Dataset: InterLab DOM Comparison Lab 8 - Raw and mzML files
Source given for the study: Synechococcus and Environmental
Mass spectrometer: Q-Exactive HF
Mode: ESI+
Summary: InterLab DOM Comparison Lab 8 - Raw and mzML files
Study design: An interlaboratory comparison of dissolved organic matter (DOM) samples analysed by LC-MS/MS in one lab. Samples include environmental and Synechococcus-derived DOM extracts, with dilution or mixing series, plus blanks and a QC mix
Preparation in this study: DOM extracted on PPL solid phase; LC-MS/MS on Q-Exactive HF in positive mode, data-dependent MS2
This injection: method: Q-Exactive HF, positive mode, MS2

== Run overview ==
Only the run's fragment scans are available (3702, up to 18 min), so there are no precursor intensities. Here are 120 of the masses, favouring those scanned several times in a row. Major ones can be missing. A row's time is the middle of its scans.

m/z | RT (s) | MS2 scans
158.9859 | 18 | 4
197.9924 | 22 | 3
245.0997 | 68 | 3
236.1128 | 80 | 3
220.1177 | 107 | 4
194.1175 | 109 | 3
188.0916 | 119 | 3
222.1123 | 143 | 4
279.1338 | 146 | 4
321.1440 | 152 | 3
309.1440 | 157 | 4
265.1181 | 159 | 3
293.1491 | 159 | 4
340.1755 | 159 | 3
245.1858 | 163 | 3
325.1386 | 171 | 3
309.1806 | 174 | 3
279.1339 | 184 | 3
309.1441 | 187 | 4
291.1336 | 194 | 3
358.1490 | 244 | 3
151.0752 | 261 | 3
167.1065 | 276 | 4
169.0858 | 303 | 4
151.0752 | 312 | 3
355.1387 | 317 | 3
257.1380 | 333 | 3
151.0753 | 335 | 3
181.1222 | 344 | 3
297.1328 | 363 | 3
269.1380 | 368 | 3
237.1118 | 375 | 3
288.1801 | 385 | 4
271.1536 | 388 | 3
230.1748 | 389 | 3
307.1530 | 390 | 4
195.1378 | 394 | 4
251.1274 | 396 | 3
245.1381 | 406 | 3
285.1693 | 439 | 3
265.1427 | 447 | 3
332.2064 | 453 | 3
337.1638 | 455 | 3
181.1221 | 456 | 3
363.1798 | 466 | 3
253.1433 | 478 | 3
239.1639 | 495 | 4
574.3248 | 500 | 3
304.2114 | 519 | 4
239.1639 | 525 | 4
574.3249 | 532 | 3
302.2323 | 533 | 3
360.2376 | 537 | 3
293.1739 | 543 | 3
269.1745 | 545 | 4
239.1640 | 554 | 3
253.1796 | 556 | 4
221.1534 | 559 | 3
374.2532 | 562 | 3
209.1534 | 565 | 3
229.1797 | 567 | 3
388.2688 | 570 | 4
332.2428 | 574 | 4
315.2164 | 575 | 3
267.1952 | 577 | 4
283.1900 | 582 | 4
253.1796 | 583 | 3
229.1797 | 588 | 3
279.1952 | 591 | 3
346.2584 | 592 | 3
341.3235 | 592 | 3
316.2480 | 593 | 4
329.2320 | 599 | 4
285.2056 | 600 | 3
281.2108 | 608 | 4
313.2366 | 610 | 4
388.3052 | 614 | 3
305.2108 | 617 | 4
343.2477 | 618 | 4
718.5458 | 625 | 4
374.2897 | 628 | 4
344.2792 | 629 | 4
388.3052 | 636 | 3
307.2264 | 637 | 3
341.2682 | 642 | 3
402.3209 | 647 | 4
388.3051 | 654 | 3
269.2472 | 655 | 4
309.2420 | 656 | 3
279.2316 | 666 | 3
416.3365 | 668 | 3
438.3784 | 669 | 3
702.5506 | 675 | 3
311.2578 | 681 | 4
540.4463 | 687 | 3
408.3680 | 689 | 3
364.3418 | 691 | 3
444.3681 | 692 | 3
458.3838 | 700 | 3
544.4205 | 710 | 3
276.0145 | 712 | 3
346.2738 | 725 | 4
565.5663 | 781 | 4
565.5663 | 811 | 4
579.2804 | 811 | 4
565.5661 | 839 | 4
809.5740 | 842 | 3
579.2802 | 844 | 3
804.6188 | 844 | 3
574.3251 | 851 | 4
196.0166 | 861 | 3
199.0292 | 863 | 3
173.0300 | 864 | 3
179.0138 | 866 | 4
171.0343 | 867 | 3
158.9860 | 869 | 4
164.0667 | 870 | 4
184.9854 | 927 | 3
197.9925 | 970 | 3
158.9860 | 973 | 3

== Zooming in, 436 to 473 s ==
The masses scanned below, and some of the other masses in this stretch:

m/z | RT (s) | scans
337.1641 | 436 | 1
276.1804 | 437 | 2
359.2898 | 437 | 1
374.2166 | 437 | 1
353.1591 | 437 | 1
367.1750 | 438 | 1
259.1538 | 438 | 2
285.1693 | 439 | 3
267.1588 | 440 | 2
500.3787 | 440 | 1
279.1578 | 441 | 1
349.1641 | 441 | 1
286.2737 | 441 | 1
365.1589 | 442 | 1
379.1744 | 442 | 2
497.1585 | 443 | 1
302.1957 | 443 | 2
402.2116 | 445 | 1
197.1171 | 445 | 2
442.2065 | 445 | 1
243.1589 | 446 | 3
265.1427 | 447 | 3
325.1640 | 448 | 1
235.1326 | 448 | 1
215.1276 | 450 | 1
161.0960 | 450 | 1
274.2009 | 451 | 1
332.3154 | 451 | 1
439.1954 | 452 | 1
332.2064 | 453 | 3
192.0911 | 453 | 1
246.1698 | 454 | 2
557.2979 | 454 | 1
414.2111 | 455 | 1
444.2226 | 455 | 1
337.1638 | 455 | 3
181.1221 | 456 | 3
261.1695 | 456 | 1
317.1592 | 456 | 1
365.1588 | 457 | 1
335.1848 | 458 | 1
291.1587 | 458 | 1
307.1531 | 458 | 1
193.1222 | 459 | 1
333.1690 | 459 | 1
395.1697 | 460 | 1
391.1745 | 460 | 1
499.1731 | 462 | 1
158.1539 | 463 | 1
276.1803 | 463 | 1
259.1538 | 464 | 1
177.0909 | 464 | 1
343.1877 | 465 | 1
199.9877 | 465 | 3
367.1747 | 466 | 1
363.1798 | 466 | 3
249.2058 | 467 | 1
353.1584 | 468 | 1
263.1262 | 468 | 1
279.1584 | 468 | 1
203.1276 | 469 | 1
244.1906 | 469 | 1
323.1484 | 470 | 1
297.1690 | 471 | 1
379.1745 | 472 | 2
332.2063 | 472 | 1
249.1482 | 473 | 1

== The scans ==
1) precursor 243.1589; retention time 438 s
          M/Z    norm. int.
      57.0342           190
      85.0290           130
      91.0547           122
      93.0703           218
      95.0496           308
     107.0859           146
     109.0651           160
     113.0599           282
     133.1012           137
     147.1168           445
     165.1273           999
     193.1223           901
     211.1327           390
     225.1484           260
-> Composition C13H23O4+; not identified further. (p = 1.00).
Peak assignments:
- 57.0342: C3H5O+ (C10H18O3 lost)
- 85.0290: C4H5O2+ (C9H18O2 lost)
- 91.0547: C7H7+
- 93.0703: C7H9+ (C6H14O4 lost)
- 95.0496: C6H7O+ (C7H16O3 lost)
- 107.0859: C8H11+ (C5H12O4 lost)
- 109.0651: C7H9O+ (C6H14O3 lost)
- 113.0599: C6H9O2+ (C7H14O2 lost)
- 133.1012: C10H13+
- 147.1168: C11H15+
- 165.1273: C11H17O+ (C2H6O3 lost)
- 193.1223: C12H17O2+
- 211.1327: C12H19O3+ (CH4O lost)
- 225.1484: C13H21O3+ (H2O lost)

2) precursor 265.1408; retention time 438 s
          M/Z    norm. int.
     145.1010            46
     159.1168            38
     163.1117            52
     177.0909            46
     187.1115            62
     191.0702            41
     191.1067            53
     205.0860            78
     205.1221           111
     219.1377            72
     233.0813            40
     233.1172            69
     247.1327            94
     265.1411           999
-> Likely formula C13H22O4 ([M+Na]+, ion C13H22NaO4+). This ion alone may not settle the call. (p = 0.92).
Peak assignments:
- 145.1010: C11H13+
- 159.1168: C12H15+
- 163.1117: C11H15O+
- 177.0909: C11H13O2+
- 187.1115: C13H15O+
- 191.1067: C12H15O2+
- 205.1221: C13H17O2+
- 265.1411: C13H22NaO4+ (precursor)

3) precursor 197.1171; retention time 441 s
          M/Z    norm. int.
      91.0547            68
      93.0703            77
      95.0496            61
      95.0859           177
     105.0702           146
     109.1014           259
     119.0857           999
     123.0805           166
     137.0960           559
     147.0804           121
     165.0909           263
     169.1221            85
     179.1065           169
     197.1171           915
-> Level 3: related to the [M+H]+ ion of Methyl jasmonate, CCC=CCC1C(=O)CCC1CC(=O)OC, with -C2H4 (-28.0313 Da). Likely C11H16O3, observed as [M+H]+. The formula is firmer than the structure.
Peak assignments:
- 91.0547: C7H7+ (C4H10O3 lost)
- 93.0703: C7H9+ (C4H8O3 lost)
- 95.0496: C6H7O+ (C5H10O2 lost)
- 95.0859: C7H11+ (C4H6O3 lost)
- 105.0702: C8H9+ (C3H8O3 lost)
- 109.1014: C8H13+ (C3H4O3 lost)
- 119.0857: C9H11+ (C2H6O3 lost)
- 123.0805: C8H11O+ (C3H6O2 lost)
- 137.0960: C9H13O+ (C2H4O2 lost)
- 147.0804: C10H11O+
- 165.0909: C10H13O2+ (CH4O lost)
- 179.1065: C11H15O2+ (H2O lost)
- 197.1171: C11H17O3+ (precursor)

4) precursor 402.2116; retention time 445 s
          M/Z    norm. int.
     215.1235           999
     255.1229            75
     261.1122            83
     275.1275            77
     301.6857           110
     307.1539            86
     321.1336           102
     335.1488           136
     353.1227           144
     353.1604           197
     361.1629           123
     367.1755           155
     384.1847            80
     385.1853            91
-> Losses from the precursor: H2O + NH3 to 367.1755.

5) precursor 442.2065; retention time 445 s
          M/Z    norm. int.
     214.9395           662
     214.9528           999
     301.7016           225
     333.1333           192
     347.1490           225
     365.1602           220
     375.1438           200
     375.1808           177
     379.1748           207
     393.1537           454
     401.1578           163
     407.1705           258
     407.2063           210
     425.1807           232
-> Likely formula C21H28O9 ([M+NH4]+, ion C21H32NO9+).

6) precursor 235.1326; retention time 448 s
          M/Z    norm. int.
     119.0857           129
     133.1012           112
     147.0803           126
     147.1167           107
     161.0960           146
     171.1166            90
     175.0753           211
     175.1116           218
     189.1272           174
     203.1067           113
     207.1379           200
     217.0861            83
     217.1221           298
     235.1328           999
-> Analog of Terrecyclic Acid (C=C1C(=O)CC2C3CCC(C(=O)O)C12CC3(C)C); mass difference -14.0157, -CH2. Ion C14H19O3+, neutral C14H18O3. The formula is firmer than the structure.
Peak assignments:
- 119.0857: C9H11+ (C5H8O3 lost)
- 133.1012: C10H13+ (C4H6O3 lost)
- 147.0803: C10H11O+ (C4H8O2 lost)
- 147.1167: C11H15+ (C3H4O3 lost)
- 161.0960: C11H13O+ (C3H6O2 lost)
- 171.1166: C13H15+ (CH2O2 + H2O lost)
- 175.0753: C11H11O2+ (C3H8O lost)
- 175.1116: C12H15O+ (C2H4O2 lost)
- 189.1272: C13H17O+ (CH2O2 lost)
- 207.1379: C13H19O2+ (CO lost)
- 217.1221: C14H17O2+ (H2O lost)
- 235.1328: C14H19O3+ (precursor)

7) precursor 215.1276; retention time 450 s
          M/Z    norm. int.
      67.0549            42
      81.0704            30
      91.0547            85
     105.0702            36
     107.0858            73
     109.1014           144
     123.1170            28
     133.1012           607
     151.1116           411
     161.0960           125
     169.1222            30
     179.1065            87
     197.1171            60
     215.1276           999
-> Composition C11H19O4+; not identified further. (p = 1.00).
Peak assignments:
- 67.0549: C5H7+ (C6H12O4 lost)
- 81.0704: C6H9+ (C5H10O4 lost)
- 91.0547: C7H7+
- 105.0702: C8H9+
- 107.0858: C8H11+ (C3H8O4 lost)
- 109.1014: C8H13+ (C3H6O4 lost)
- 123.1170: C9H15+ (C2H4O4 lost)
- 133.1012: C10H13+
- 151.1116: C10H15O+ (CH2O2 + H2O lost)
- 161.0960: C11H13O+ (3 H2O lost)
- 169.1222: C10H17O2+ (CH2O2 lost)
- 179.1065: C11H15O2+ (2 H2O lost)
- 197.1171: C11H17O3+ (H2O lost)
- 215.1276: C11H19O4+ (precursor)

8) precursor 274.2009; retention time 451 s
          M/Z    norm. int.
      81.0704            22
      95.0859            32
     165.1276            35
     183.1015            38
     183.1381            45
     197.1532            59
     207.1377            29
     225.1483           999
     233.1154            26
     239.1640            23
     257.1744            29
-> Likely formula C14H24O4 ([M+NH4]+, ion C14H28NO4+). (p = 0.96).
Peak assignments:
- 183.1381: C11H19O2+ (C3H9NO2 lost)
- 197.1532: C12H21O2+ (C2H7NO2 lost)
- 225.1483: C13H21O3+

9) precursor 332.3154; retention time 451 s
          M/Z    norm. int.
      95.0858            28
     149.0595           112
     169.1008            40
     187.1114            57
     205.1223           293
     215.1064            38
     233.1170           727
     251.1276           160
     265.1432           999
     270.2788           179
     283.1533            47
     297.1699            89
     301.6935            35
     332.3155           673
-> Tentative composition C19H42NO3+. This scan alone may not settle the call. Some main peaks are unassigned, so the spectrum may be mixed.

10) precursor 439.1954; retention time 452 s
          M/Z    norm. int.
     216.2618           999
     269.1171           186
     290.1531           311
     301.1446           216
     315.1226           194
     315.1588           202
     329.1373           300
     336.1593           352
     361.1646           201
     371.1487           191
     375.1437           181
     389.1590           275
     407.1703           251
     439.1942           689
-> Losses from the precursor: CH4O to 407.1703.

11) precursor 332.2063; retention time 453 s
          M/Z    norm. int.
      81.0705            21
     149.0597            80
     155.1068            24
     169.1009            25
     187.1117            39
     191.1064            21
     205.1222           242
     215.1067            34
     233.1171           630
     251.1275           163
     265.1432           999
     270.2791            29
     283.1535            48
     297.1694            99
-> Composition C16H30NO6+; not identified further. (p = 0.99).
Peak assignments:
- 149.0597: C9H9O2+
- 205.1222: C13H17O2+
- 233.1171: C14H17O3+
- 251.1275: C14H19O4+
- 265.1432: C15H21O4+
- 283.1535: C15H23O5+
- 297.1694: C16H25O5+ (H2O + NH3 lost)

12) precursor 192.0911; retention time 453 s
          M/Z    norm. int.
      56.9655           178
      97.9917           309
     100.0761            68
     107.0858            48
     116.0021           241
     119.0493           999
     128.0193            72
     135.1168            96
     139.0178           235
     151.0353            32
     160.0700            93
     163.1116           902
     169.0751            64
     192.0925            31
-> Fragments with one fitting formula: 100.0761 C5H10NO+.

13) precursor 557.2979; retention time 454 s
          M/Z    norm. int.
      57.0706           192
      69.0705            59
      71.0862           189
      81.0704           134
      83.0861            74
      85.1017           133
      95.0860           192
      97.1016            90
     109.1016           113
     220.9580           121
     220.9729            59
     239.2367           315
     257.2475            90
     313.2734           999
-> Probably SQMG 16:0, C25H48O11S, as [M+H]+. (p = 0.70).
Peak assignments:
- 57.0706: C4H9+
- 69.0705: C5H9+
- 71.0862: C5H11+
- 81.0704: C6H9+
- 83.0861: C6H11+
- 85.1017: C6H13+
- 95.0860: C7H11+
- 97.1016: C7H13+
- 109.1016: C8H13+
- 239.2367: C16H31O+
- 257.2475: C16H33O2+
- 313.2734: C19H37O3+

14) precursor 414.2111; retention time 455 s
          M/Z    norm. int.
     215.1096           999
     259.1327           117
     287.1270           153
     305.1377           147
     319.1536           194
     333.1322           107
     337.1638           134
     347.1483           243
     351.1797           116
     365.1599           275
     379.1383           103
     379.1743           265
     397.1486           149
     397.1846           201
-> Likely formula C20H28O8 ([M+NH4]+, ion C20H32NO8+).

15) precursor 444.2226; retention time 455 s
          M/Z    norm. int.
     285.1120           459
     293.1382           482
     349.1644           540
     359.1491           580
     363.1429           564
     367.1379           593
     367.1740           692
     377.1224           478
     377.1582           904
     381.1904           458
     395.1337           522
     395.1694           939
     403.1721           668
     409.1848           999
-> Composition C21H34NO9+; not identified further.

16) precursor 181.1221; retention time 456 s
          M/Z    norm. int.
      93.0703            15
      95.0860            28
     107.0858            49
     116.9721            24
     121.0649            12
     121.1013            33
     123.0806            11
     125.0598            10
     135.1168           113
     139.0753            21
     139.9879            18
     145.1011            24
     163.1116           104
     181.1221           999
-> C11H16O2, seen as [M+H]+. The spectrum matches Dihydroactinidiolide, CC1(C)CCCC2(C)OC(=O)C=C12 (MSI level 2). Compound class: Benzofurans.
Peak assignments:
- 93.0703: C7H9+ (C4H8O2 lost)
- 95.0860: C7H11+ (C4H6O2 lost)
- 107.0858: C8H11+ (C3H6O2 lost)
- 121.1013: C9H13+ (C2H4O2 lost)
- 123.0806: C8H11O+ (C3H6O lost)
- 125.0598: C7H9O2+ (C4H8 lost)
- 135.1168: C10H15+ (CH2O2 lost)
- 139.0753: C8H11O2+ (C3H6 lost)
- 145.1011: C11H13+ (2 H2O lost)
- 163.1116: C11H15O+ (H2O lost)
- 181.1221: C11H17O2+ (precursor)

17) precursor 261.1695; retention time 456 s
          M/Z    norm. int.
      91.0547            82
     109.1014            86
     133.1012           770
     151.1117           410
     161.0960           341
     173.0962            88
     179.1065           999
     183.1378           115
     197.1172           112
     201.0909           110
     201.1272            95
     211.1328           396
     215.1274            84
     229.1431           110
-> Likely formula C13H24O5 ([M+H]+, ion C13H25O5+). (p = 0.99).
Peak assignments:
- 91.0547: C7H7+
- 109.1014: C8H13+ (C5H12O5 lost)
- 133.1012: C10H13+
- 151.1117: C10H15O+
- 161.0960: C11H13O+
- 173.0962: C12H13O+
- 179.1065: C11H15O2+
- 183.1378: C11H19O2+ (C2H6O3 lost)
- 197.1172: C11H17O3+
- 211.1328: C12H19O3+
- 215.1274: C11H19O4+ (C2H6O lost)
- 229.1431: C12H21O4+ (CH4O lost)

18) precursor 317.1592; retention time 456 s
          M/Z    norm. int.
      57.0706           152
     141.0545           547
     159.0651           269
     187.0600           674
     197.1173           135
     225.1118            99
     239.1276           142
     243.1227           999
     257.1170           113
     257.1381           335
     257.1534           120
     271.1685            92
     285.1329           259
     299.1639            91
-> Likely formula C15H24O7 ([M+H]+, ion C15H25O7+). (p = 0.75).
Peak assignments:
- 57.0706: C4H9+
- 141.0545: C7H9O3+ (C8H16O4 lost)
- 159.0651: C7H11O4+ (C8H14O3 lost)
- 187.0600: C8H11O5+ (C7H14O2 lost)
- 197.1173: C11H17O3+ (C4H8O4 lost)
- 225.1118: C12H17O4+ (C3H8O3 lost)
- 239.1276: C13H19O4+ (C2H6O3 lost)
- 243.1227: C12H19O5+ (C3H6O2 lost)
- 257.1381: C13H21O5+ (C2H4O2 lost)
- 285.1329: C14H21O6+ (CH4O lost)

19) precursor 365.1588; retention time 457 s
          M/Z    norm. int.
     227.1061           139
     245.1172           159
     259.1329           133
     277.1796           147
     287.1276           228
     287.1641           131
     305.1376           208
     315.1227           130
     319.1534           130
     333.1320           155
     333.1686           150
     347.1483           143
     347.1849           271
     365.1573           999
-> Losses from the precursor: H2O to 347.1483, CH2O2 to 319.1534, C2H4O2 to 305.1376.

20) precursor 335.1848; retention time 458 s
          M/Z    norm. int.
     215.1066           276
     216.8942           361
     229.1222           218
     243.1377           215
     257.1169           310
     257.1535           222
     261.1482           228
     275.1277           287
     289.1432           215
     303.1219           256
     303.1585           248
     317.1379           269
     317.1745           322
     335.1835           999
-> Losses from the precursor: H2O to 317.1745, CH4O to 303.1585, C2H6O to 289.1432.

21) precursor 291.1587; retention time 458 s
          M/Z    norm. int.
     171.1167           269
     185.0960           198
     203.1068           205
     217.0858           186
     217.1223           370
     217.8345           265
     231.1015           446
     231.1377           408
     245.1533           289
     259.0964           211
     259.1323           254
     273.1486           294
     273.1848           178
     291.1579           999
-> Composition C17H23O4+; not identified further. (p = 1.00).
Peak assignments:
- 171.1167: C13H15+ (C4H8O4 lost)
- 185.0960: C13H13O+ (C4H10O3 lost)
- 203.1068: C13H15O2+ (C4H8O2 lost)
- 217.0858: C13H13O3+ (C4H10O lost)
- 217.1223: C14H17O2+ (C3H6O2 lost)
- 231.1015: C14H15O3+ (C3H8O lost)
- 231.1377: C15H19O2+ (C2H4O2 lost)
- 245.1533: C16H21O2+ (CH2O2 lost)
- 273.1486: C17H21O3+ (H2O lost)
- 291.1579: C17H23O4+ (precursor)

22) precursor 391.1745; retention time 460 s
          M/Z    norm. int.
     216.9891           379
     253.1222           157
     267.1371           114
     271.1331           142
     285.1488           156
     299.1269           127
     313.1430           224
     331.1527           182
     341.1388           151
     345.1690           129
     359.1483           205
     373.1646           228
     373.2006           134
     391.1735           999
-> Likely formula C21H26O7 ([M+H]+, ion C21H27O7+). (p = 0.82).
Ranked candidates for C21H26O7 [M+H]+:
- COC1=CC(O)C2CC3OC(=O)CC4C(C)=C(OC)C(=O)C(C2(C)C1=O)C34C (8%)
- Salvinorin B, COC(=O)C1CC(O)C(=O)C2C1(C)CCC1C(=O)OC(c3ccoc3)CC12C (6%)
- not listed (86%)
Peak assignments:
- 253.1222: C17H17O2+ (C4H10O5 lost)
- 271.1331: C17H19O3+ (C4H8O4 lost)
- 285.1488: C18H21O3+ (C3H6O4 lost)
- 313.1430: C19H21O4+ (C2H6O3 lost)
- 341.1388: C20H21O5+
- 373.1646: C21H25O6+ (H2O lost)
- 391.1735: C21H27O7+ (precursor)

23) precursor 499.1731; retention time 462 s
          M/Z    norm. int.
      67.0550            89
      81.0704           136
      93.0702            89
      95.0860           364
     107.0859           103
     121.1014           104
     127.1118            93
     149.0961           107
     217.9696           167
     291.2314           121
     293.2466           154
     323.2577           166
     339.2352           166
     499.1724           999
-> Fragments with one fitting formula: 149.0961 C10H13O+, 127.1118 C8H15O+, 121.1014 C9H13+, 107.0859 C8H11+, 95.0860 C7H11+, 93.0702 C7H9+, 81.0704 C6H9+.

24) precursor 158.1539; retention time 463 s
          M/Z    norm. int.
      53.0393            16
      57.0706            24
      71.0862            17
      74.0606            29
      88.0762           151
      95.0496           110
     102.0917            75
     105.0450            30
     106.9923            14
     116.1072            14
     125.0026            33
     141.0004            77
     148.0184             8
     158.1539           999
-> Likely formula C9H19NO ([M+H]+, ion C9H20NO+). (p = 0.93).
Ranked candidates for C9H19NO [M+H]+:
- Nonanamide, CCCCCCCCC(N)=O (16%)
- not listed (84%)
Peak assignments:
- 53.0393: C4H5+
- 57.0706: C4H9+ (C5H11NO lost)
- 71.0862: C5H11+ (C4H9NO lost)
- 74.0606: C3H8NO+ (C6H12 lost)
- 88.0762: C4H10NO+ (C5H10 lost)
- 102.0917: C5H12NO+ (C4H8 lost)
- 116.1072: C6H14NO+ (C3H6 lost)
- 158.1539: C9H20NO+ (precursor)

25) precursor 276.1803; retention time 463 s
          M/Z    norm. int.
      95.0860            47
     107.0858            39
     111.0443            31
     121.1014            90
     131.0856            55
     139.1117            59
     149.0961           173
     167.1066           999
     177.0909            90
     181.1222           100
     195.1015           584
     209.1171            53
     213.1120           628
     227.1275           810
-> Composition C13H26NO5+; not identified further. (p = 1.00).
Peak assignments:
- 95.0860: C7H11+ (C6H15NO5 lost)
- 121.1014: C9H13+
- 131.0856: C10H11+
- 139.1117: C9H15O+ (C4H11NO4 lost)
- 149.0961: C10H13O+
- 167.1066: C10H15O2+
- 177.0909: C11H13O2+
- 181.1222: C11H17O2+
- 195.1015: C11H15O3+
- 209.1171: C12H17O3+
- 213.1120: C11H17O4+
- 227.1275: C12H19O4+

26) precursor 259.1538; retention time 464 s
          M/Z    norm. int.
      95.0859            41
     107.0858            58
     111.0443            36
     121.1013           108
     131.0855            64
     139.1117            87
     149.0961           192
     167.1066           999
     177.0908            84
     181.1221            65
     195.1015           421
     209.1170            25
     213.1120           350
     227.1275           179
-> [M+H]+ of C13H22O5; a weak lead is dimethyl 4-oxoundecanedioate, COC(=O)CCCCCCC(=O)CCC(=O)OC or something close to it. (p = 0.51).
Ranked candidates for C13H22O5 [M+H]+:
- dimethyl 4-oxoundecanedioate, COC(=O)CCCCCCC(=O)CCC(=O)OC (14%)
- not listed (86%)
Peak assignments:
- 95.0859: C7H11+ (C6H12O5 lost)
- 107.0858: C8H11+ (C5H12O5 lost)
- 121.1013: C9H13+ (C4H10O5 lost)
- 131.0855: C10H11+
- 139.1117: C9H15O+ (C4H8O4 lost)
- 149.0961: C10H13O+
- 167.1066: C10H15O2+ (C3H8O3 lost)
- 177.0908: C11H13O2+
- 181.1221: C11H17O2+ (C2H6O3 lost)
- 195.1015: C11H15O3+
- 213.1120: C11H17O4+ (C2H6O lost)
- 227.1275: C12H19O4+ (CH4O lost)

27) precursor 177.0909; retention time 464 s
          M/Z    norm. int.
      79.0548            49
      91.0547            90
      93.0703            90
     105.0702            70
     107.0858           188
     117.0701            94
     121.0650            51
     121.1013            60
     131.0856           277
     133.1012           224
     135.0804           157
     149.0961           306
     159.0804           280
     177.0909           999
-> Composition C11H13O2+; not identified further. (p = 1.00).
Peak assignments:
- 79.0548: C6H7+ (C5H6O2 lost)
- 91.0547: C7H7+ (C4H6O2 lost)
- 93.0703: C7H9+ (C4H4O2 lost)
- 105.0702: C8H9+ (C3H4O2 lost)
- 107.0858: C8H11+ (C3H2O2 lost)
- 117.0701: C9H9+ (C2H4O2 lost)
- 121.0650: C8H9O+ (C3H4O lost)
- 121.1013: C9H13+ (C2O2 lost)
- 131.0856: C10H11+ (CH2O2 lost)
- 133.1012: C10H13+ (CO2 lost)
- 135.0804: C9H11O+ (C2H2O lost)
- 149.0961: C10H13O+ (CO lost)
- 159.0804: C11H11O+ (H2O lost)
- 177.0909: C11H13O2+ (precursor)

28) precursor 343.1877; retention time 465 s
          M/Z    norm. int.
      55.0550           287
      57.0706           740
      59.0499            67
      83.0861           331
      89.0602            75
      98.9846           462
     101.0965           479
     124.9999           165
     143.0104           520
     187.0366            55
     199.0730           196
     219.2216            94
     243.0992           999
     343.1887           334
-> Likely formula C14H31O7P ([M+H]+, ion C14H32O7P+). (p = 0.95). Class: Organic phosphoric acids and derivatives.
Peak assignments:
- 55.0550: C4H7+
- 57.0706: C4H9+
- 59.0499: C3H7O+
- 83.0861: C6H11+
- 89.0602: C4H9O2+
- 98.9846: H4O4P+
- 101.0965: C6H13O+
- 124.9999: C2H6O4P+
- 143.0104: C2H8O5P+
- 187.0366: C4H12O6P+ (C10H20O lost)
- 199.0730: C6H16O5P+ (C8H16O2 lost)
- 243.0992: C8H20O6P+ (C6H12O lost)
- 343.1887: C14H32O7P+ (precursor)

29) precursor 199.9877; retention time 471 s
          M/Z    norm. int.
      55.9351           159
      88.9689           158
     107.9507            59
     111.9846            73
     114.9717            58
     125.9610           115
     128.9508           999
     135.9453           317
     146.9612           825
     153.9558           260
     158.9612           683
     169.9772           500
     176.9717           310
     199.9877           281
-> Reads as inorganic or metal-containing ion. (p = 0.80)

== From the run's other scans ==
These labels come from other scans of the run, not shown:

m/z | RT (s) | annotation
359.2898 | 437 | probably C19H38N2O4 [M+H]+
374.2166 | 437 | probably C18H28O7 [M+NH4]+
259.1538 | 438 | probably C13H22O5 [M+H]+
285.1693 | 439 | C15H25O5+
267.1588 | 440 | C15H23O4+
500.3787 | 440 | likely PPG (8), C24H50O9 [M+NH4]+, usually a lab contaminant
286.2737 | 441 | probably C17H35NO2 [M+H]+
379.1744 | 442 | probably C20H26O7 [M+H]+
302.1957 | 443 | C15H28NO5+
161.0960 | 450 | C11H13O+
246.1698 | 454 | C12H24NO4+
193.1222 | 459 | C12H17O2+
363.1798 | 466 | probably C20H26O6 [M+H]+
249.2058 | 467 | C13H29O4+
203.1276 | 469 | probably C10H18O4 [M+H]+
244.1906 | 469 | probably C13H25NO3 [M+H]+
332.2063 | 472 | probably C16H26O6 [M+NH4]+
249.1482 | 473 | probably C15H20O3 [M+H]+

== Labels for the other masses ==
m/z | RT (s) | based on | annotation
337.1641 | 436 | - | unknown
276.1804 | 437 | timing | probably [M+NH4]+ of the molecule that gives 259.1538 (C13H22O5)
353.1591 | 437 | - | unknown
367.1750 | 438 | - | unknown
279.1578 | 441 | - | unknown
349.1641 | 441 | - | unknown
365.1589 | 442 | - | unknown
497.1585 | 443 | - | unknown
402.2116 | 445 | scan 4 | unknown
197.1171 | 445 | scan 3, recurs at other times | probably C11H16O3 [M+H]+ (perhaps background, or a peak's tail)
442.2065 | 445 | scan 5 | probably C21H28O9 [M+NH4]+
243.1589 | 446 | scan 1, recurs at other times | C13H23O4+ (perhaps background, or a peak's tail)
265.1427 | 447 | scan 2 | probably C13H22O4 [M+Na]+
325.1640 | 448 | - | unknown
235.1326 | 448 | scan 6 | C14H19O3+
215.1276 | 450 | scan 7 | C11H19O4+
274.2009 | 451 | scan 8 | probably C14H24O4 [M+NH4]+
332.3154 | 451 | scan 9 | tentatively C19H42NO3+ (the spectrum may be mixed)
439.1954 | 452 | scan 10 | unknown
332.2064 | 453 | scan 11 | C16H30NO6+
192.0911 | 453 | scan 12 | unknown
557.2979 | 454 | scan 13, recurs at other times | likely SQMG 16:0, C25H48O11S [M+H]+ (perhaps background, or a peak's tail)
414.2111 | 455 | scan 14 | probably C20H28O8 [M+NH4]+
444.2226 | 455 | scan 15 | probably C21H34NO9+
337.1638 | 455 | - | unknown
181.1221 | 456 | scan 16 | putatively Dihydroactinidiolide, C11H16O2 [M+H]+
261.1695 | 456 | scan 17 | probably C13H24O5 [M+H]+
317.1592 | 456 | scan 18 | probably C15H24O7 [M+H]+
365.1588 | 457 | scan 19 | unknown
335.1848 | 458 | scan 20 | unknown
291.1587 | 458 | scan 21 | C17H23O4+
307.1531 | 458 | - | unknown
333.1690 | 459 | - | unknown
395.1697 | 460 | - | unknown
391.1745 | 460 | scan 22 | probably C21H26O7 [M+H]+
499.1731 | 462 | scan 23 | unknown
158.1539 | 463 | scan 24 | probably C9H19NO [M+H]+
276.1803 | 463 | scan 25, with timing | probably [M+NH4]+ of the molecule that gives 259.1538 (tentatively dimethyl 4-oxoundecanedioate or an isomer)
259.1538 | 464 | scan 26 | tentatively dimethyl 4-oxoundecanedioate or an isomer, C13H22O5 [M+H]+
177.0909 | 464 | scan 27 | C11H13O2+
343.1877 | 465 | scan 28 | probably C14H31O7P [M+H]+
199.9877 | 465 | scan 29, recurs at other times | probably an inorganic or metal-containing ion (perhaps background, or a peak's tail)
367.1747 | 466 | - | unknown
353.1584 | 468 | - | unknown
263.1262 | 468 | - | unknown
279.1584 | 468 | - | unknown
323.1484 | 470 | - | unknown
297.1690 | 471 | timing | probably [M+H-H2O]+ of the molecule that gives 332.2063 (C16H26O6)
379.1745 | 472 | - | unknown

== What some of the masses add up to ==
- At 438 s, 2 masses probably come from one molecule, C13H22O5: 259.1538 [M+H]+ and 276.1804 [M+NH4]+.
- At 464 s, 2 masses probably come from one molecule, tentatively dimethyl 4-oxoundecanedioate or an isomer (C13H22O5): 259.1538 [M+H]+ and 276.1803 [M+NH4]+.
- At 472 s, 2 masses probably come from one molecule, C16H26O6: 332.2063 [M+NH4]+ and 297.1690 [M+H-H2O]+.